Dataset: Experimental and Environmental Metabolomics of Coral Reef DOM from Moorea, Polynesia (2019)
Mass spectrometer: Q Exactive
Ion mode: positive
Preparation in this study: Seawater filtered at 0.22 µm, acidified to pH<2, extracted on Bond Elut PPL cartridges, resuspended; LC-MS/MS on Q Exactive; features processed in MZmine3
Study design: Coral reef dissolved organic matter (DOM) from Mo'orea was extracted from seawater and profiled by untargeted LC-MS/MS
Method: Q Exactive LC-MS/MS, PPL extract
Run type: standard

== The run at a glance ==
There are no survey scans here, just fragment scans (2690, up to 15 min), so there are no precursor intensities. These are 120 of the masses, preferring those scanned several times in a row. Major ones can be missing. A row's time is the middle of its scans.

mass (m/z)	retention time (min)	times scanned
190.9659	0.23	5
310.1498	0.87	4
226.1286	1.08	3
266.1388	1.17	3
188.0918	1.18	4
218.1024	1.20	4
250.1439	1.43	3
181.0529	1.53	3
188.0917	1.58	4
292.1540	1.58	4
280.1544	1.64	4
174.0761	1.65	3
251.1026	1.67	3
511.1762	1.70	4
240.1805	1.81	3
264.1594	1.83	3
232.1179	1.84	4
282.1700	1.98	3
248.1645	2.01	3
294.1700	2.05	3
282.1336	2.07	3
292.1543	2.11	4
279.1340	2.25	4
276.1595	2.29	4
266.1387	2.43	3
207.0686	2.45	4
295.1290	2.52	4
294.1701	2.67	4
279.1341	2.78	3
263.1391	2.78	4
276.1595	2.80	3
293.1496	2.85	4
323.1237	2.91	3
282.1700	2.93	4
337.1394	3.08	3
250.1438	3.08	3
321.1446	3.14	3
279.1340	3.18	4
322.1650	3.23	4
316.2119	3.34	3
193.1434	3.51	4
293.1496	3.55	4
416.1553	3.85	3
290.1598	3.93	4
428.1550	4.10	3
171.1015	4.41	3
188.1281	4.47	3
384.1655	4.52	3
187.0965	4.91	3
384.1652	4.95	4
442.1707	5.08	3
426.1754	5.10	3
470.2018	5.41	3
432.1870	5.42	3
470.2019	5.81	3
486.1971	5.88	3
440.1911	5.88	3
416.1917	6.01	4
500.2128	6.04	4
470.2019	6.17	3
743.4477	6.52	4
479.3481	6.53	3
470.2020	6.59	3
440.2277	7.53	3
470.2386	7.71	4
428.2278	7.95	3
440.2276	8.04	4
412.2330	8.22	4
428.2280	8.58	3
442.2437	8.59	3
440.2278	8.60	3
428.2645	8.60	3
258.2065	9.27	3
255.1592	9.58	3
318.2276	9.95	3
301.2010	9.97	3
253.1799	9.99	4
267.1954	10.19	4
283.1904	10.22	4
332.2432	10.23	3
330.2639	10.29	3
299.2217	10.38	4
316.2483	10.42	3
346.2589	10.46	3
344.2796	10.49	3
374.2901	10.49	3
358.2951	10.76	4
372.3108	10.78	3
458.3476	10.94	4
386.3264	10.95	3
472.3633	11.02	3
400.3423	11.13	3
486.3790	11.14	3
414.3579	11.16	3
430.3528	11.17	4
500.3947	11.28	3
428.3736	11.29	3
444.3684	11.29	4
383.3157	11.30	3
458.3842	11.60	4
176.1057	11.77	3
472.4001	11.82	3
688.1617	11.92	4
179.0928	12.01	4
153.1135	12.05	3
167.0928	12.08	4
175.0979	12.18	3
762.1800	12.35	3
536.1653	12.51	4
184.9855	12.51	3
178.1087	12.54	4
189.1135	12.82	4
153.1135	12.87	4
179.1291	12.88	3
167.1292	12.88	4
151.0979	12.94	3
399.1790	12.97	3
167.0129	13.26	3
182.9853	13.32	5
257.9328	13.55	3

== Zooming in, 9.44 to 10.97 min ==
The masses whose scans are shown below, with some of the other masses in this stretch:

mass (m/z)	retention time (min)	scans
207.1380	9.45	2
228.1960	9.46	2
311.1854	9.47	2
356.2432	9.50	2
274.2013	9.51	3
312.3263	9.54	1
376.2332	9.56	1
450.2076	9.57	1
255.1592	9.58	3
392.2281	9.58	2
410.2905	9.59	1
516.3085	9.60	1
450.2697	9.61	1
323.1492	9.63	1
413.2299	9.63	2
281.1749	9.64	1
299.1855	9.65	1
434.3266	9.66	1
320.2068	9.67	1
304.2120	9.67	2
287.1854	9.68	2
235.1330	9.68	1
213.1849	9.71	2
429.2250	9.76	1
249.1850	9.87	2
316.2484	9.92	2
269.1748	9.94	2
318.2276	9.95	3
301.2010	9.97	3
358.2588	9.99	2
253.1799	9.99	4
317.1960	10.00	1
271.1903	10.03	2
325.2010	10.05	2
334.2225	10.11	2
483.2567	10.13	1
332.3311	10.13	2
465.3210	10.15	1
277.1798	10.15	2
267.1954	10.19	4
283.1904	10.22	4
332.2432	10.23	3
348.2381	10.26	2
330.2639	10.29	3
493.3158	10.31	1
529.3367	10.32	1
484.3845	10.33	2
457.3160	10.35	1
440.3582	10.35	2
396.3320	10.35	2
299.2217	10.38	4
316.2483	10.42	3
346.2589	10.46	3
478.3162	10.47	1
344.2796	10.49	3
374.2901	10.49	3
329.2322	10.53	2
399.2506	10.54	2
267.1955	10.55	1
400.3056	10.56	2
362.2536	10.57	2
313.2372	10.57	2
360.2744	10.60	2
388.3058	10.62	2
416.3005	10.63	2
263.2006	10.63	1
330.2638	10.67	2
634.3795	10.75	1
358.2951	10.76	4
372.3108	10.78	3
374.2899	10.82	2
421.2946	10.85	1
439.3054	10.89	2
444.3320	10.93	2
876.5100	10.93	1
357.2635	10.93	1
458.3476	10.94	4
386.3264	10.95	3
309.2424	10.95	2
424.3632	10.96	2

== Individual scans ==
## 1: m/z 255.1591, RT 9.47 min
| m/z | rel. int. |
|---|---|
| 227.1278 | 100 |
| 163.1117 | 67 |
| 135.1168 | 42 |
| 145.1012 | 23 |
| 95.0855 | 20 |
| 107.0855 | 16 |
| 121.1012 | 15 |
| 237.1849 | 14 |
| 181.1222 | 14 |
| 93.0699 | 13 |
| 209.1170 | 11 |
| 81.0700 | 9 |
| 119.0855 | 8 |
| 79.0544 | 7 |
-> Likely formula C14H22O4 ([M+H]+, ion C14H23O4+). Estimated probability 0.98.
Annotated peaks: m/z 79.0544 C6H7+; m/z 81.0700 C6H9+; m/z 93.0699 C7H9+; m/z 95.0855 C7H11+; m/z 107.0855 C8H11+; m/z 119.0855 C9H11+; m/z 121.1012 C9H13+; m/z 135.1168 C10H15+; m/z 145.1012 C11H13+; m/z 163.1117 C11H15O+ (C3H8O3 lost); m/z 181.1222 C11H17O2+ (C3H6O2 lost); m/z 209.1170 C12H17O3+ (C2H6O lost); m/z 227.1278 C12H19O4+ (C2H4 lost)

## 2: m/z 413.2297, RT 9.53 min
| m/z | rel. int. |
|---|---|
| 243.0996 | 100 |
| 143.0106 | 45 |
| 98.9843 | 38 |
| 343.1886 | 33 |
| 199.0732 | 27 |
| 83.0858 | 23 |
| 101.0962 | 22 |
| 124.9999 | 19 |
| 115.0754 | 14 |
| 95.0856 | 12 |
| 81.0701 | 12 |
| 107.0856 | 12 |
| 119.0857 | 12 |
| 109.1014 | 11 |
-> Likely formula C18H37O8P ([M+H]+, ion C18H38O8P+). Estimated probability 0.90. Likely class: Organic phosphoric acids and derivatives.
Annotated peaks: m/z 81.0701 C6H9+; m/z 83.0858 C6H11+; m/z 95.0856 C7H11+; m/z 98.9843 H4O4P+; m/z 101.0962 C6H13O+; m/z 107.0856 C8H11+; m/z 109.1014 C8H13+; m/z 115.0754 C6H11O2+; m/z 119.0857 C9H11+; m/z 124.9999 C2H6O4P+; m/z 143.0106 C2H8O5P+; m/z 199.0732 C6H16O5P+; m/z 243.0996 C8H20O6P+; m/z 343.1886 C14H32O7P+ (C4H6O lost)

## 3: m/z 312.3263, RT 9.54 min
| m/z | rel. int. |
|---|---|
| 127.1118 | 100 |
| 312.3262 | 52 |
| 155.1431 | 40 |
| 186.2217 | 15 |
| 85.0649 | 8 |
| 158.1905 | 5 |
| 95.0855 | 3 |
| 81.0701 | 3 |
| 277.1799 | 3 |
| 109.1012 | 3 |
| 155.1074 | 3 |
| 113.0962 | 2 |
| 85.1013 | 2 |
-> Ion formula C20H42NO+; adduct and structure open. Estimated probability 1.00.
Annotated peaks: m/z 85.0649 C5H9O+; m/z 127.1118 C8H15O+; m/z 155.1431 C10H19O+; m/z 158.1905 C10H24N+; m/z 186.2217 C12H28N+; m/z 312.3262 C20H42NO+ (precursor)

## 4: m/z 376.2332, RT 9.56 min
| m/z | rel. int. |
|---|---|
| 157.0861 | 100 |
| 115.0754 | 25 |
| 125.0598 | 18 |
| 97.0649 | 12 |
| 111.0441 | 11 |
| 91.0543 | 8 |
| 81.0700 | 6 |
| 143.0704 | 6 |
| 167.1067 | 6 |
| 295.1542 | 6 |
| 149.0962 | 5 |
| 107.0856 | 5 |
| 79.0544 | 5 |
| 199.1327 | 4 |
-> Likely formula C18H30O7 ([M+NH4]+, ion C18H34NO7+). Estimated probability 0.97.
Annotated peaks: m/z 79.0544 C6H7+; m/z 81.0700 C6H9+; m/z 91.0543 C7H7+; m/z 97.0649 C6H9O+; m/z 107.0856 C8H11+; m/z 111.0441 C6H7O2+; m/z 115.0754 C6H11O2+; m/z 125.0598 C7H9O2+; m/z 143.0704 C7H11O3+; m/z 149.0962 C10H13O+; m/z 157.0861 C8H13O3+; m/z 167.1067 C10H15O2+; m/z 199.1327 C11H19O3+; m/z 295.1542 C16H23O5+

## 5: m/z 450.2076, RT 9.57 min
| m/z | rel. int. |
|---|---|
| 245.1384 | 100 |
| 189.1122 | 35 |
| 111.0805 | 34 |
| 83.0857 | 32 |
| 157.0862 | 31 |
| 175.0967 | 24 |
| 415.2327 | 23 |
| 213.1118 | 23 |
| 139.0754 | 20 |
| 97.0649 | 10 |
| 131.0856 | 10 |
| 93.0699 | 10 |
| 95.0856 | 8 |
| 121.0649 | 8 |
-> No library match. Tentative formulas, best first: C18H32N3O10+ 0.15. Fragments with one fitting formula: 157.0862 C8H13O3+, 139.0754 C8H11O2+, 131.0856 C10H11+, 121.0649 C8H9O+, 111.0805 C7H11O+, 97.0649 C6H9O+, 95.0856 C7H11+, 93.0699 C7H9+, 83.0857 C6H11+.

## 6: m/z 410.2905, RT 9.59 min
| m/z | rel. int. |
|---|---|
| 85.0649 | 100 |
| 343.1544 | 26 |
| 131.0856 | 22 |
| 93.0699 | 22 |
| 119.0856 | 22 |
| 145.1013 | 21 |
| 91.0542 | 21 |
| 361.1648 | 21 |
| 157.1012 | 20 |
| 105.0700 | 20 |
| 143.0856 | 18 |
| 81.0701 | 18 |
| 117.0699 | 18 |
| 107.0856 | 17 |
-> Likely formula C23H36O5 ([M+NH4]+, ion C23H40NO5+). Estimated probability 0.99.
Annotated peaks: m/z 81.0701 C6H9+; m/z 85.0649 C5H9O+; m/z 91.0542 C7H7+; m/z 93.0699 C7H9+; m/z 105.0700 C8H9+; m/z 107.0856 C8H11+; m/z 117.0699 C9H9+; m/z 119.0856 C9H11+; m/z 131.0856 C10H11+; m/z 143.0856 C11H11+; m/z 145.1013 C11H13+; m/z 157.1012 C12H13+

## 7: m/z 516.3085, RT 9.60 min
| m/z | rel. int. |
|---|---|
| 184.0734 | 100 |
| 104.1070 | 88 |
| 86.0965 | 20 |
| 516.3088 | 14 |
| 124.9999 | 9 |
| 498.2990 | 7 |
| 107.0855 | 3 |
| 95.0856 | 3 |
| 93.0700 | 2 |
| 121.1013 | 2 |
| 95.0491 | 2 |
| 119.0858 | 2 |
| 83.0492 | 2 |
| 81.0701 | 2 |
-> Fragments are those of a lysophosphatidylcholine. Mass fits LPC 18:4, C26H46NO7P, as [M+H]+. The chain is known only by its carbons and double bonds.
Annotated peaks: m/z 86.0965 C5H12N+; m/z 104.1070 C5H14NO+; m/z 124.9999 C2H6O4P+; m/z 184.0734 C5H15NO4P+; m/z 498.2990 C26H45NO6P+ (H2O lost); m/z 516.3088 C26H47NO7P+ (precursor)

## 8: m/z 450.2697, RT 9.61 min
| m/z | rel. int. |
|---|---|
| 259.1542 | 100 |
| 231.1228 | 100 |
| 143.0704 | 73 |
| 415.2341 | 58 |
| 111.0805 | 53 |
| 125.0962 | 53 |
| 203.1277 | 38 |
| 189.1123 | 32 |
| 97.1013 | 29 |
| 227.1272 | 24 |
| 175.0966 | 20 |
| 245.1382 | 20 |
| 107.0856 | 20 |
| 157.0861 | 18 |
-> Likely formula C21H36O9 ([M+NH4]+, ion C21H40NO9+). Estimated probability 0.96.
Annotated peaks: m/z 97.1013 C7H13+; m/z 107.0856 C8H11+; m/z 111.0805 C7H11O+; m/z 125.0962 C8H13O+; m/z 143.0704 C7H11O3+; m/z 157.0861 C8H13O3+; m/z 175.0966 C8H15O4+; m/z 189.1123 C9H17O4+; m/z 203.1277 C10H19O4+; m/z 227.1272 C12H19O4+; m/z 231.1228 C11H19O5+; m/z 245.1382 C12H21O5+; m/z 259.1542 C13H23O5+; m/z 415.2341 C21H35O8+ (H2O + NH3 lost)

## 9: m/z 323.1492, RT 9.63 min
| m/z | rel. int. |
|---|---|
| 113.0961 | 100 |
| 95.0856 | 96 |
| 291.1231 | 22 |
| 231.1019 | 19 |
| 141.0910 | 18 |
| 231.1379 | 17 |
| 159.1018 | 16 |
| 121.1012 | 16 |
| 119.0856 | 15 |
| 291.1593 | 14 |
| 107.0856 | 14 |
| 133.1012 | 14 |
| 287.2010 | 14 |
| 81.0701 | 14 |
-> Ion formula C17H23O6+; adduct and structure open. Estimated probability 1.00.
Annotated peaks: m/z 81.0701 C6H9+; m/z 95.0856 C7H11+; m/z 107.0856 C8H11+; m/z 113.0961 C7H13O+; m/z 119.0856 C9H11+; m/z 121.1012 C9H13+; m/z 133.1012 C10H13+; m/z 141.0910 C8H13O2+; m/z 159.1018 C8H15O3+; m/z 231.1019 C14H15O3+ (C3H8O3 lost); m/z 231.1379 C15H19O2+ (C2H4O4 lost); m/z 291.1231 C16H19O5+ (CH4O lost)

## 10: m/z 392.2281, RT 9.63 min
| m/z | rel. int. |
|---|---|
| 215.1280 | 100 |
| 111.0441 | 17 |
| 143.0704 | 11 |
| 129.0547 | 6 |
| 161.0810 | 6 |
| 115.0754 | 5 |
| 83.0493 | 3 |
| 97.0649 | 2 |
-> Likely formula C18H30O8 ([M+NH4]+, ion C18H34NO8+). Estimated probability 0.98.
Annotated peaks: m/z 111.0441 C6H7O2+; m/z 115.0754 C6H11O2+; m/z 129.0547 C6H9O3+; m/z 143.0704 C7H11O3+; m/z 161.0810 C7H13O4+; m/z 215.1280 C11H19O4+
Candidates for C18H30O8 [M+NH4]+, with the chance of each: COC(=O)CCCCC(=O)OCCCCOC(=O)CCCCC(=O)OC, p=0.27; not listed, p=0.73

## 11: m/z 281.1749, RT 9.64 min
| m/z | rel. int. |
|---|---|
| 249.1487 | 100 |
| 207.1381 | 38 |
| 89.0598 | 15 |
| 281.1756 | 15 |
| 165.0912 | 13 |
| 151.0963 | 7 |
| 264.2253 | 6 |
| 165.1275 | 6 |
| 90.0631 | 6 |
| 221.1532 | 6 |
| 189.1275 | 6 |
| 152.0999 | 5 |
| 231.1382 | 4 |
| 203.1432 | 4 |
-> Ion formula C16H25O4+; adduct and structure open. Estimated probability 1.00.
Annotated peaks: m/z 151.0963 C6H15O4+; m/z 165.0912 C10H13O2+; m/z 165.1275 C11H17O+; m/z 189.1275 C13H17O+ (C3H8O3 lost); m/z 203.1432 C14H19O+ (C2H6O3 lost); m/z 207.1381 C13H19O2+ (C3H6O2 lost); m/z 221.1532 C14H21O2+ (C2H4O2 lost); m/z 231.1382 C15H19O2+; m/z 249.1487 C15H21O3+ (CH4O lost); m/z 281.1756 C16H25O4+ (precursor)

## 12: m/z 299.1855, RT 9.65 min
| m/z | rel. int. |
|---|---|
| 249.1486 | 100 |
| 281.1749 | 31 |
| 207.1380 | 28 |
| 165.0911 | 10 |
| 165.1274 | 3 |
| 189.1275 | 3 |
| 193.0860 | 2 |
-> Ion formula C16H27O5+; adduct and structure open. Estimated probability 1.00.
Annotated peaks: m/z 165.0911 C10H13O2+; m/z 207.1380 C13H19O2+ (C3H8O3 lost); m/z 249.1486 C15H21O3+; m/z 281.1749 C16H25O4+ (H2O lost)

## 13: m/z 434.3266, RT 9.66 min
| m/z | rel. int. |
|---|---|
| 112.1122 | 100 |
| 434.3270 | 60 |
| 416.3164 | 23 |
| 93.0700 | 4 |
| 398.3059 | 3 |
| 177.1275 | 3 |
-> Ion formula C26H44NO4+; adduct and structure open. Estimated probability 1.00. Likely class: Steroids and steroid derivatives.
Annotated peaks: m/z 112.1122 C7H14N+; m/z 416.3164 C26H42NO3+ (H2O lost); m/z 434.3270 C26H44NO4+ (precursor)

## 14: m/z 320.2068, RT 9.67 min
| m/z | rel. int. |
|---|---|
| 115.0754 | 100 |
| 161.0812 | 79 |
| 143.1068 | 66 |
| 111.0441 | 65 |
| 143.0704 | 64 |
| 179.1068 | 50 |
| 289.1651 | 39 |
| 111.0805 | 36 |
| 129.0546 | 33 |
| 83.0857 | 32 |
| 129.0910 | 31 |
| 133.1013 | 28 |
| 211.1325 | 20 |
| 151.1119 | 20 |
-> Likely formula C15H26O6 ([M+NH4]+, ion C15H30NO6+). Estimated probability 0.97.
Annotated peaks: m/z 83.0857 C6H11+; m/z 111.0441 C6H7O2+; m/z 111.0805 C7H11O+; m/z 115.0754 C6H11O2+; m/z 129.0546 C6H9O3+; m/z 129.0910 C7H13O2+; m/z 133.1013 C10H13+; m/z 143.0704 C7H11O3+; m/z 143.1068 C8H15O2+; m/z 151.1119 C10H15O+; m/z 161.0812 C7H13O4+; m/z 211.1325 C12H19O3+; m/z 289.1651 C14H25O6+ (CH5N lost)

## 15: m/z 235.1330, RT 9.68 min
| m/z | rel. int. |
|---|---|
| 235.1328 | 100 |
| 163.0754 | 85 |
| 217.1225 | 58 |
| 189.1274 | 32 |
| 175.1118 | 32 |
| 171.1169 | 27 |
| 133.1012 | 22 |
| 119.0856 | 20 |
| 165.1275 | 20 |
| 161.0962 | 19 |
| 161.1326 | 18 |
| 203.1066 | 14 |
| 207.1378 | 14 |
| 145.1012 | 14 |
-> Ion formula C14H19O3+; adduct and structure open. Estimated probability 1.00.
Annotated peaks: m/z 119.0856 C9H11+; m/z 133.1012 C10H13+; m/z 145.1012 C11H13+ (C3H6O3 lost); m/z 161.0962 C11H13O+ (C3H6O2 lost); m/z 161.1326 C12H17+ (C2H2O3 lost); m/z 163.0754 C10H11O2+ (C4H8O lost); m/z 165.1275 C11H17O+ (C3H2O2 lost); m/z 171.1169 C13H15+ (CH2O2 + H2O lost); m/z 175.1118 C12H15O+ (C2H4O2 lost); m/z 189.1274 C13H17O+ (CH2O2 lost); m/z 203.1066 C13H15O2+ (CH4O lost); m/z 207.1378 C13H19O2+ (CO lost); m/z 217.1225 C14H17O2+ (H2O lost); m/z 235.1328 C14H19O3+ (precursor)

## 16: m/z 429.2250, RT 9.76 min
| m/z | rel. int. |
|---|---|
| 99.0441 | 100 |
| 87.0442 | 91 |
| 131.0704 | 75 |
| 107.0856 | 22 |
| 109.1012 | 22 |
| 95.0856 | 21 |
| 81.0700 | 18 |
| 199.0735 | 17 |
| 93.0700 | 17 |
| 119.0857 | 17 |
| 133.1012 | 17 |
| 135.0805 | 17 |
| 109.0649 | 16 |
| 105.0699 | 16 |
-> Likely formula C23H34O6 ([M+Na]+, ion C23H34NaO6+). Another ion of the same compound would help confirm this. Estimated probability 0.90.
Annotated peaks: m/z 81.0700 C6H9+; m/z 87.0442 C4H7O2+; m/z 93.0700 C7H9+; m/z 95.0856 C7H11+; m/z 99.0441 C5H7O2+; m/z 105.0699 C8H9+; m/z 107.0856 C8H11+; m/z 109.0649 C7H9O+; m/z 109.1012 C8H13+; m/z 119.0857 C9H11+; m/z 131.0704 C6H11O3+; m/z 133.1012 C10H13+; m/z 135.0805 C9H11O+; m/z 199.0735 C11H12NaO2+

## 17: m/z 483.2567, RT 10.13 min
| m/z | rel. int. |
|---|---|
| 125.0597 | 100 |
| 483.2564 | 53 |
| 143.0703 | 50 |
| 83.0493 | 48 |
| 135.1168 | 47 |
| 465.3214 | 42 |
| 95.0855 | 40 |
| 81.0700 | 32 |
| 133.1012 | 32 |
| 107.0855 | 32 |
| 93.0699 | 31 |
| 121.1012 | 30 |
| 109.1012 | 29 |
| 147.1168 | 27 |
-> Likely formula C23H40O9 ([M+Na]+, ion C23H40NaO9+). A better scan would help confirm this. Estimated probability 0.89.
Annotated peaks: m/z 81.0700 C6H9+; m/z 83.0493 C5H7O+; m/z 93.0699 C7H9+; m/z 95.0855 C7H11+; m/z 107.0855 C8H11+; m/z 109.1012 C8H13+; m/z 121.1012 C9H13+; m/z 125.0597 C7H9O2+; m/z 133.1012 C10H13+; m/z 135.1168 C10H15+; m/z 143.0703 C7H11O3+; m/z 147.1168 C11H15+; m/z 483.2564 C23H40NaO9+ (precursor)

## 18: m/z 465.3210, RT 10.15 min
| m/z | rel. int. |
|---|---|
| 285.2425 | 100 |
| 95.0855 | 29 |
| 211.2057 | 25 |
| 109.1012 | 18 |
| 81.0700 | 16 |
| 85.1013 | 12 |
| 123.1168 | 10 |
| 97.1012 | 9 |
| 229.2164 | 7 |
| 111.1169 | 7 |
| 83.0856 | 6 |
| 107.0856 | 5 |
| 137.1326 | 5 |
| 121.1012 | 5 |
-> Tentative composition C27H45O6+. Estimated probability 0.64.
Annotated peaks: m/z 81.0700 C6H9+; m/z 83.0856 C6H11+; m/z 85.1013 C6H13+; m/z 95.0855 C7H11+; m/z 97.1012 C7H13+; m/z 107.0856 C8H11+; m/z 109.1012 C8H13+; m/z 111.1169 C8H15+; m/z 121.1012 C9H13+; m/z 123.1168 C9H15+; m/z 137.1326 C10H17+; m/z 211.2057 C14H27O+; m/z 229.2164 C14H29O2+; m/z 285.2425 C17H33O3+

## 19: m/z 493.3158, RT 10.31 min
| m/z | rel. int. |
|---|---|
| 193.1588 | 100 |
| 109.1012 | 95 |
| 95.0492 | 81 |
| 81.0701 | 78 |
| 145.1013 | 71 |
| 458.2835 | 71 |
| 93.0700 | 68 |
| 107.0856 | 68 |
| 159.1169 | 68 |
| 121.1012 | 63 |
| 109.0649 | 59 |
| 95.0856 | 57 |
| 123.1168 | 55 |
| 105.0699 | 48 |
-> Ion formula C28H45O7+; adduct and structure open. Estimated probability 1.00.
Annotated peaks: m/z 81.0701 C6H9+; m/z 93.0700 C7H9+; m/z 95.0492 C6H7O+; m/z 95.0856 C7H11+; m/z 105.0699 C8H9+; m/z 107.0856 C8H11+; m/z 109.0649 C7H9O+; m/z 109.1012 C8H13+; m/z 121.1012 C9H13+; m/z 123.1168 C9H15+; m/z 145.1013 C11H13+; m/z 159.1169 C12H15+; m/z 193.1588 C13H21O+

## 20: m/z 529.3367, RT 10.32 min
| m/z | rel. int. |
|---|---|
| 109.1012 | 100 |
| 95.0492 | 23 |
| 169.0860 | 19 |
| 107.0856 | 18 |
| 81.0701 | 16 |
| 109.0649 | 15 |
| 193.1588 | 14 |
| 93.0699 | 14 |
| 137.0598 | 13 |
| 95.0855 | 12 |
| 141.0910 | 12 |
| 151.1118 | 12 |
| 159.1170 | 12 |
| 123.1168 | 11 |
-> Ion formula C28H49O9+; adduct and structure open. Another ion of the same compound would help confirm this. Estimated probability 0.95.
Annotated peaks: m/z 81.0701 C6H9+; m/z 93.0699 C7H9+; m/z 95.0492 C6H7O+; m/z 95.0855 C7H11+; m/z 107.0856 C8H11+; m/z 109.0649 C7H9O+; m/z 109.1012 C8H13+; m/z 123.1168 C9H15+; m/z 137.0598 C8H9O2+; m/z 141.0910 C8H13O2+; m/z 151.1118 C10H15O+; m/z 159.1170 C12H15+; m/z 169.0860 C9H13O3+; m/z 193.1588 C13H21O+

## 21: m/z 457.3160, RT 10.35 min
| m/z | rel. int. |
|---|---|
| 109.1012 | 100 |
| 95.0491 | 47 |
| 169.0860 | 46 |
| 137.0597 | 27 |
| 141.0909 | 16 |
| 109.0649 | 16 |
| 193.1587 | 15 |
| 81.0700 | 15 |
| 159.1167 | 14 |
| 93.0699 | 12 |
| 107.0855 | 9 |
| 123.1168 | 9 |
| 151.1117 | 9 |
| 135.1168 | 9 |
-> Tentative composition C25H45O7+. Estimated probability 0.80.
Annotated peaks: m/z 81.0700 C6H9+; m/z 93.0699 C7H9+; m/z 95.0491 C6H7O+; m/z 107.0855 C8H11+; m/z 109.0649 C7H9O+; m/z 109.1012 C8H13+; m/z 123.1168 C9H15+; m/z 135.1168 C10H15+; m/z 137.0597 C8H9O2+; m/z 141.0909 C8H13O2+; m/z 151.1117 C10H15O+; m/z 159.1167 C12H15+; m/z 169.0860 C9H13O3+; m/z 193.1587 C13H21O+

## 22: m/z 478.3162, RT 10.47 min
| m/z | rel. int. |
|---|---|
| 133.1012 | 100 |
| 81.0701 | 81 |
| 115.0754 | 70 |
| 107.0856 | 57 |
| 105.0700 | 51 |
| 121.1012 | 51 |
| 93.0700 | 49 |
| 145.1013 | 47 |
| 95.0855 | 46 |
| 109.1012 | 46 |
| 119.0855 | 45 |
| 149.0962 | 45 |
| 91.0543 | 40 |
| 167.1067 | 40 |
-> Likely formula C27H40O6 ([M+NH4]+, ion C27H44NO6+). Estimated probability 0.86.
Annotated peaks: m/z 81.0701 C6H9+; m/z 91.0543 C7H7+; m/z 93.0700 C7H9+; m/z 95.0855 C7H11+; m/z 105.0700 C8H9+; m/z 107.0856 C8H11+; m/z 109.1012 C8H13+; m/z 115.0754 C6H11O2+; m/z 119.0855 C9H11+; m/z 121.1012 C9H13+; m/z 133.1012 C10H13+; m/z 145.1013 C11H13+; m/z 149.0962 C10H13O+; m/z 167.1067 C10H15O2+

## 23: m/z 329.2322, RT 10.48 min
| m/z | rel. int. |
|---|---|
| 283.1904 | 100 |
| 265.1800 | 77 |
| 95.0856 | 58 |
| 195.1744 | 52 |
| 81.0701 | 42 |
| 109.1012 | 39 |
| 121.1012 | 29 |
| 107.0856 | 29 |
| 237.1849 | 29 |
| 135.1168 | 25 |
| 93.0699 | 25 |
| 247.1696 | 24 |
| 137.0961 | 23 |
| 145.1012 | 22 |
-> Likely formula C18H32O5 ([M+H]+, ion C18H33O5+). Estimated probability 0.87.
Annotated peaks: m/z 81.0701 C6H9+; m/z 93.0699 C7H9+; m/z 95.0856 C7H11+; m/z 107.0856 C8H11+; m/z 109.1012 C8H13+; m/z 121.1012 C9H13+; m/z 135.1168 C10H15+; m/z 137.0961 C9H13O+; m/z 145.1012 C11H13+; m/z 195.1744 C13H23O+; m/z 237.1849 C15H25O2+ (C3H8O3 lost); m/z 247.1696 C16H23O2+; m/z 265.1800 C16H25O3+; m/z 283.1904 C16H27O4+ (C2H6O lost)

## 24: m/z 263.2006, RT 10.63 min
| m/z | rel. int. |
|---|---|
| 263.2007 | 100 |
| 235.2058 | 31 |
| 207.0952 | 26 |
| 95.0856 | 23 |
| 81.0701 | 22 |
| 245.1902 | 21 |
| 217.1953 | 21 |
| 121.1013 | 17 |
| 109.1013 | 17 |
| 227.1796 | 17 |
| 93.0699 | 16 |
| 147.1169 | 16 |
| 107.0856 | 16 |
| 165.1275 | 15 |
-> Ion formula C17H27O2+; adduct and structure open. Estimated probability 1.00.
Annotated peaks: m/z 81.0701 C6H9+; m/z 93.0699 C7H9+; m/z 95.0856 C7H11+; m/z 107.0856 C8H11+; m/z 109.1013 C8H13+; m/z 121.1013 C9H13+; m/z 147.1169 C11H15+; m/z 165.1275 C11H17O+ (C6H10O lost); m/z 217.1953 C16H25+ (CH2O2 lost); m/z 227.1796 C17H23+ (2 H2O lost); m/z 235.2058 C16H27O+ (CO lost); m/z 245.1902 C17H25O+ (H2O lost); m/z 263.2007 C17H27O2+ (precursor)

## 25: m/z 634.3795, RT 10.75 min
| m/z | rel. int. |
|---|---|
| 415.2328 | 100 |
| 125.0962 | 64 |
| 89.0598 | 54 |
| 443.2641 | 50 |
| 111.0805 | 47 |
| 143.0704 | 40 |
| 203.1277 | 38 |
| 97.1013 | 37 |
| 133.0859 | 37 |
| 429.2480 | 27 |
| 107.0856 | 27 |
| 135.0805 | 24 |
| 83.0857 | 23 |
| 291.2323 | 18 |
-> Likely formula C31H52O12 ([M+NH4]+, ion C31H56NO12+). Estimated probability 0.97.
Annotated peaks: m/z 83.0857 C6H11+; m/z 89.0598 C4H9O2+; m/z 97.1013 C7H13+; m/z 107.0856 C8H11+; m/z 111.0805 C7H11O+; m/z 125.0962 C8H13O+; m/z 133.0859 C6H13O3+; m/z 135.0805 C9H11O+; m/z 143.0704 C7H11O3+; m/z 203.1277 C10H19O4+; m/z 291.2323 C19H31O2+; m/z 415.2328 C21H35O8+; m/z 429.2480 C22H37O8+; m/z 443.2641 C23H39O8+

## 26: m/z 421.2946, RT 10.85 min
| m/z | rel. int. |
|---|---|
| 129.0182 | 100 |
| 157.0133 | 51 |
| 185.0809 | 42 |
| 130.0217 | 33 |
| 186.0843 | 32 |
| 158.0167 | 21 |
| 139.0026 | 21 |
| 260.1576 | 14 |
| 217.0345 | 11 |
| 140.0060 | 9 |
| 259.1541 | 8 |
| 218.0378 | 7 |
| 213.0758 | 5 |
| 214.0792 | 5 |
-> Ion formula C25H41O5+; adduct and structure open. Estimated probability 0.97. Likely class: Prenol lipids. A better scan would help confirm this.
Annotated peaks: m/z 129.0182 C5H5O4+; m/z 157.0133 C6H5O5+; m/z 185.0809 C9H13O4+; m/z 213.0758 C10H13O5+; m/z 259.1541 C13H23O5+

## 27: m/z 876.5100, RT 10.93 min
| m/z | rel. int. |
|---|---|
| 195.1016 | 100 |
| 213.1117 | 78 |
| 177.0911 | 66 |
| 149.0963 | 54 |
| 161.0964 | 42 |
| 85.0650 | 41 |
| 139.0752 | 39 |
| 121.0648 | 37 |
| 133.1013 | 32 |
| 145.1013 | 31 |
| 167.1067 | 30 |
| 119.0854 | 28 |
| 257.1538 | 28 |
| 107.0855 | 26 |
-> Ion formula C47H74NO14+; adduct and structure open. Estimated probability 1.00.
Annotated peaks: m/z 85.0650 C5H9O+; m/z 107.0855 C8H11+; m/z 119.0854 C9H11+; m/z 121.0648 C8H9O+; m/z 133.1013 C10H13+; m/z 139.0752 C8H11O2+; m/z 145.1013 C11H13+; m/z 149.0963 C10H13O+; m/z 161.0964 C11H13O+; m/z 167.1067 C10H15O2+; m/z 177.0911 C11H13O2+; m/z 195.1016 C11H15O3+; m/z 213.1117 C11H17O4+; m/z 257.1538 C17H21O2+

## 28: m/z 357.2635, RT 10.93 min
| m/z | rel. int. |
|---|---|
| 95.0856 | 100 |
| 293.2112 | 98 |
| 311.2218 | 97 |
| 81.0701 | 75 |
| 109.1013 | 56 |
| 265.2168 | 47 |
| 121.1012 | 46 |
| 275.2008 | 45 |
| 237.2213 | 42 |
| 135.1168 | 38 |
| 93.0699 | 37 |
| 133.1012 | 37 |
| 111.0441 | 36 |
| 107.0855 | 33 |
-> Likely formula C20H36O5 ([M+H]+, ion C20H37O5+). Estimated probability 0.85.
Annotated peaks: m/z 81.0701 C6H9+; m/z 93.0699 C7H9+; m/z 95.0856 C7H11+; m/z 107.0855 C8H11+; m/z 109.1013 C8H13+; m/z 111.0441 C6H7O2+; m/z 121.1012 C9H13+; m/z 133.1012 C10H13+; m/z 135.1168 C10H15+; m/z 237.2213 C16H29O+; m/z 265.2168 C17H29O2+ (C3H8O3 lost); m/z 275.2008 C18H27O2+; m/z 293.2112 C18H29O3+; m/z 311.2218 C18H31O4+ (C2H6O lost)

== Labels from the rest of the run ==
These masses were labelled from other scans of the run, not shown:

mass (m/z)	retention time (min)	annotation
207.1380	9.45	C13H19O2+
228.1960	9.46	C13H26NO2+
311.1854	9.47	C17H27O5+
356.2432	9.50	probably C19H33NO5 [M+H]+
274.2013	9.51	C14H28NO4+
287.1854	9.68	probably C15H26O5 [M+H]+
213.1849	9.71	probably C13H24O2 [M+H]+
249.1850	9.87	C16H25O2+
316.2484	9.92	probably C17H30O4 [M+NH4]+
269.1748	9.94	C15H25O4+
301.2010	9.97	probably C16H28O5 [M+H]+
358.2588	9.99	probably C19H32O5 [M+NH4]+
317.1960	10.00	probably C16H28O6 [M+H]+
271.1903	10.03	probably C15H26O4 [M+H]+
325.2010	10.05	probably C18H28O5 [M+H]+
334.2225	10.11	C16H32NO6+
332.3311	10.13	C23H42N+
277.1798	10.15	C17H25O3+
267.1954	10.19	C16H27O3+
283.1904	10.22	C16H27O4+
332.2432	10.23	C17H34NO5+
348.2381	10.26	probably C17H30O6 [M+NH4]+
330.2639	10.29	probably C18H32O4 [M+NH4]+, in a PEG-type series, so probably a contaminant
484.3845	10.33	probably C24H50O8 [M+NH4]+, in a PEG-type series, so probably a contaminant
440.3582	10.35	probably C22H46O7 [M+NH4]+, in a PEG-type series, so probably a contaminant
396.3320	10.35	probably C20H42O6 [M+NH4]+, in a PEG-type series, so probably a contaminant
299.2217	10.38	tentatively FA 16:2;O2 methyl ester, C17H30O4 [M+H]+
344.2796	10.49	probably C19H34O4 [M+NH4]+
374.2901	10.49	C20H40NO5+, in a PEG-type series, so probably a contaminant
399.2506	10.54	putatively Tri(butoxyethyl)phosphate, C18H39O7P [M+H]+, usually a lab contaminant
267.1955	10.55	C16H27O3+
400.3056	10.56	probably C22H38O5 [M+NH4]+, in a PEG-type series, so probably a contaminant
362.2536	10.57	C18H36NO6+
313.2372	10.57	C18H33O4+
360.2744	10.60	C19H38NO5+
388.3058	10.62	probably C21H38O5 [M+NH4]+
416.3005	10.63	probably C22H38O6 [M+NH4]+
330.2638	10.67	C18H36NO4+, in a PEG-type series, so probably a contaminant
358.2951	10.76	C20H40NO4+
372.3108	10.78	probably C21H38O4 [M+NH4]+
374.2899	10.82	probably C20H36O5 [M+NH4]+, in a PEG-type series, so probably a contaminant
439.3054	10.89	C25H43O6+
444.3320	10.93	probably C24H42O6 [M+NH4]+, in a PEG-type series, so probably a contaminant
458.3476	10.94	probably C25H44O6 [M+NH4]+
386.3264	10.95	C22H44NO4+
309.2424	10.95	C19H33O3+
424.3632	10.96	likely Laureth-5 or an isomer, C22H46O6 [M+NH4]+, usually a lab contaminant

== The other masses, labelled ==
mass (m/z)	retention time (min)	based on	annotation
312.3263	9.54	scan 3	C20H42NO+
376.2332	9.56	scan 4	probably C18H30O7 [M+NH4]+
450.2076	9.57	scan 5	not assigned
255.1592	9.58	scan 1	probably C14H22O4 [M+H]+
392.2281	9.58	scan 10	probably C18H30O8 [M+NH4]+
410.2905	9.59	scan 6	probably C23H36O5 [M+NH4]+
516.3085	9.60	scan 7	LPC 18:4, C26H46NO7P [M+H]+
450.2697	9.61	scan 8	probably C21H36O9 [M+NH4]+
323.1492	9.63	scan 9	C17H23O6+
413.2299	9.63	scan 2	probably C18H37O8P [M+H]+
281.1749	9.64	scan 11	C16H25O4+
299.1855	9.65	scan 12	C16H27O5+
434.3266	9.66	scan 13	C26H44NO4+
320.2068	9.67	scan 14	probably C15H26O6 [M+NH4]+
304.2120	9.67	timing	probably [M+NH4]+ of the molecule that gives 287.1854 (C15H26O5)
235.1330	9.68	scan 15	C14H19O3+
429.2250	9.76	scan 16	probably C23H34O6 [M+Na]+
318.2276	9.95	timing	probably [M+NH4]+ of the molecule that gives 301.2010 (C16H28O5)
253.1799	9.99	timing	probably [M+H-H2O]+ of the molecule that gives 271.1903 (C15H26O4)
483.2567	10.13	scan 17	probably C23H40O9 [M+Na]+
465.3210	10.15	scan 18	tentatively C27H45O6+
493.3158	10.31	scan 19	C28H45O7+
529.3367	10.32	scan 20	probably C28H49O9+
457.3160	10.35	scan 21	tentatively C25H45O7+
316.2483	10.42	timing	probably [M+NH4]+ of the molecule that gives 299.2217 (tentatively FA 16:2;O2 methyl ester)
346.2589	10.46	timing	probably [M+NH4]+ of the molecule that gives 329.2322 (C18H32O5)
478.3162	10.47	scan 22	probably C27H40O6 [M+NH4]+
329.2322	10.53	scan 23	probably C18H32O5 [M+H]+
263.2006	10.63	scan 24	C17H27O2+
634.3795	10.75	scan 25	probably C31H52O12 [M+NH4]+
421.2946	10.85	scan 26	probably C25H41O5+
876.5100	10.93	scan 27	C47H74NO14+
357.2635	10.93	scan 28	probably C20H36O5 [M+H]+

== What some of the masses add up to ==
- At 9.68 min, 2 masses probably come from one molecule, C15H26O5: 287.1854 [M+H]+ and 304.2120 [M+NH4]+.
- At 9.97 min, 2 masses probably come from one molecule, C16H28O5: 301.2010 [M+H]+ and 318.2276 [M+NH4]+.
- At 10.03 min, 2 masses probably come from one molecule, C15H26O4: 271.1903 [M+H]+ and 253.1799 [M+H-H2O]+.
- At 10.38 min, 2 masses probably come from one molecule, tentatively FA 16:2;O2 methyl ester (C17H30O4): 299.2217 [M+H]+ and 316.2483 [M+NH4]+.
- At 10.53 min, 2 masses probably come from one molecule, C18H32O5: 329.2322 [M+H]+ and 346.2589 [M+NH4]+.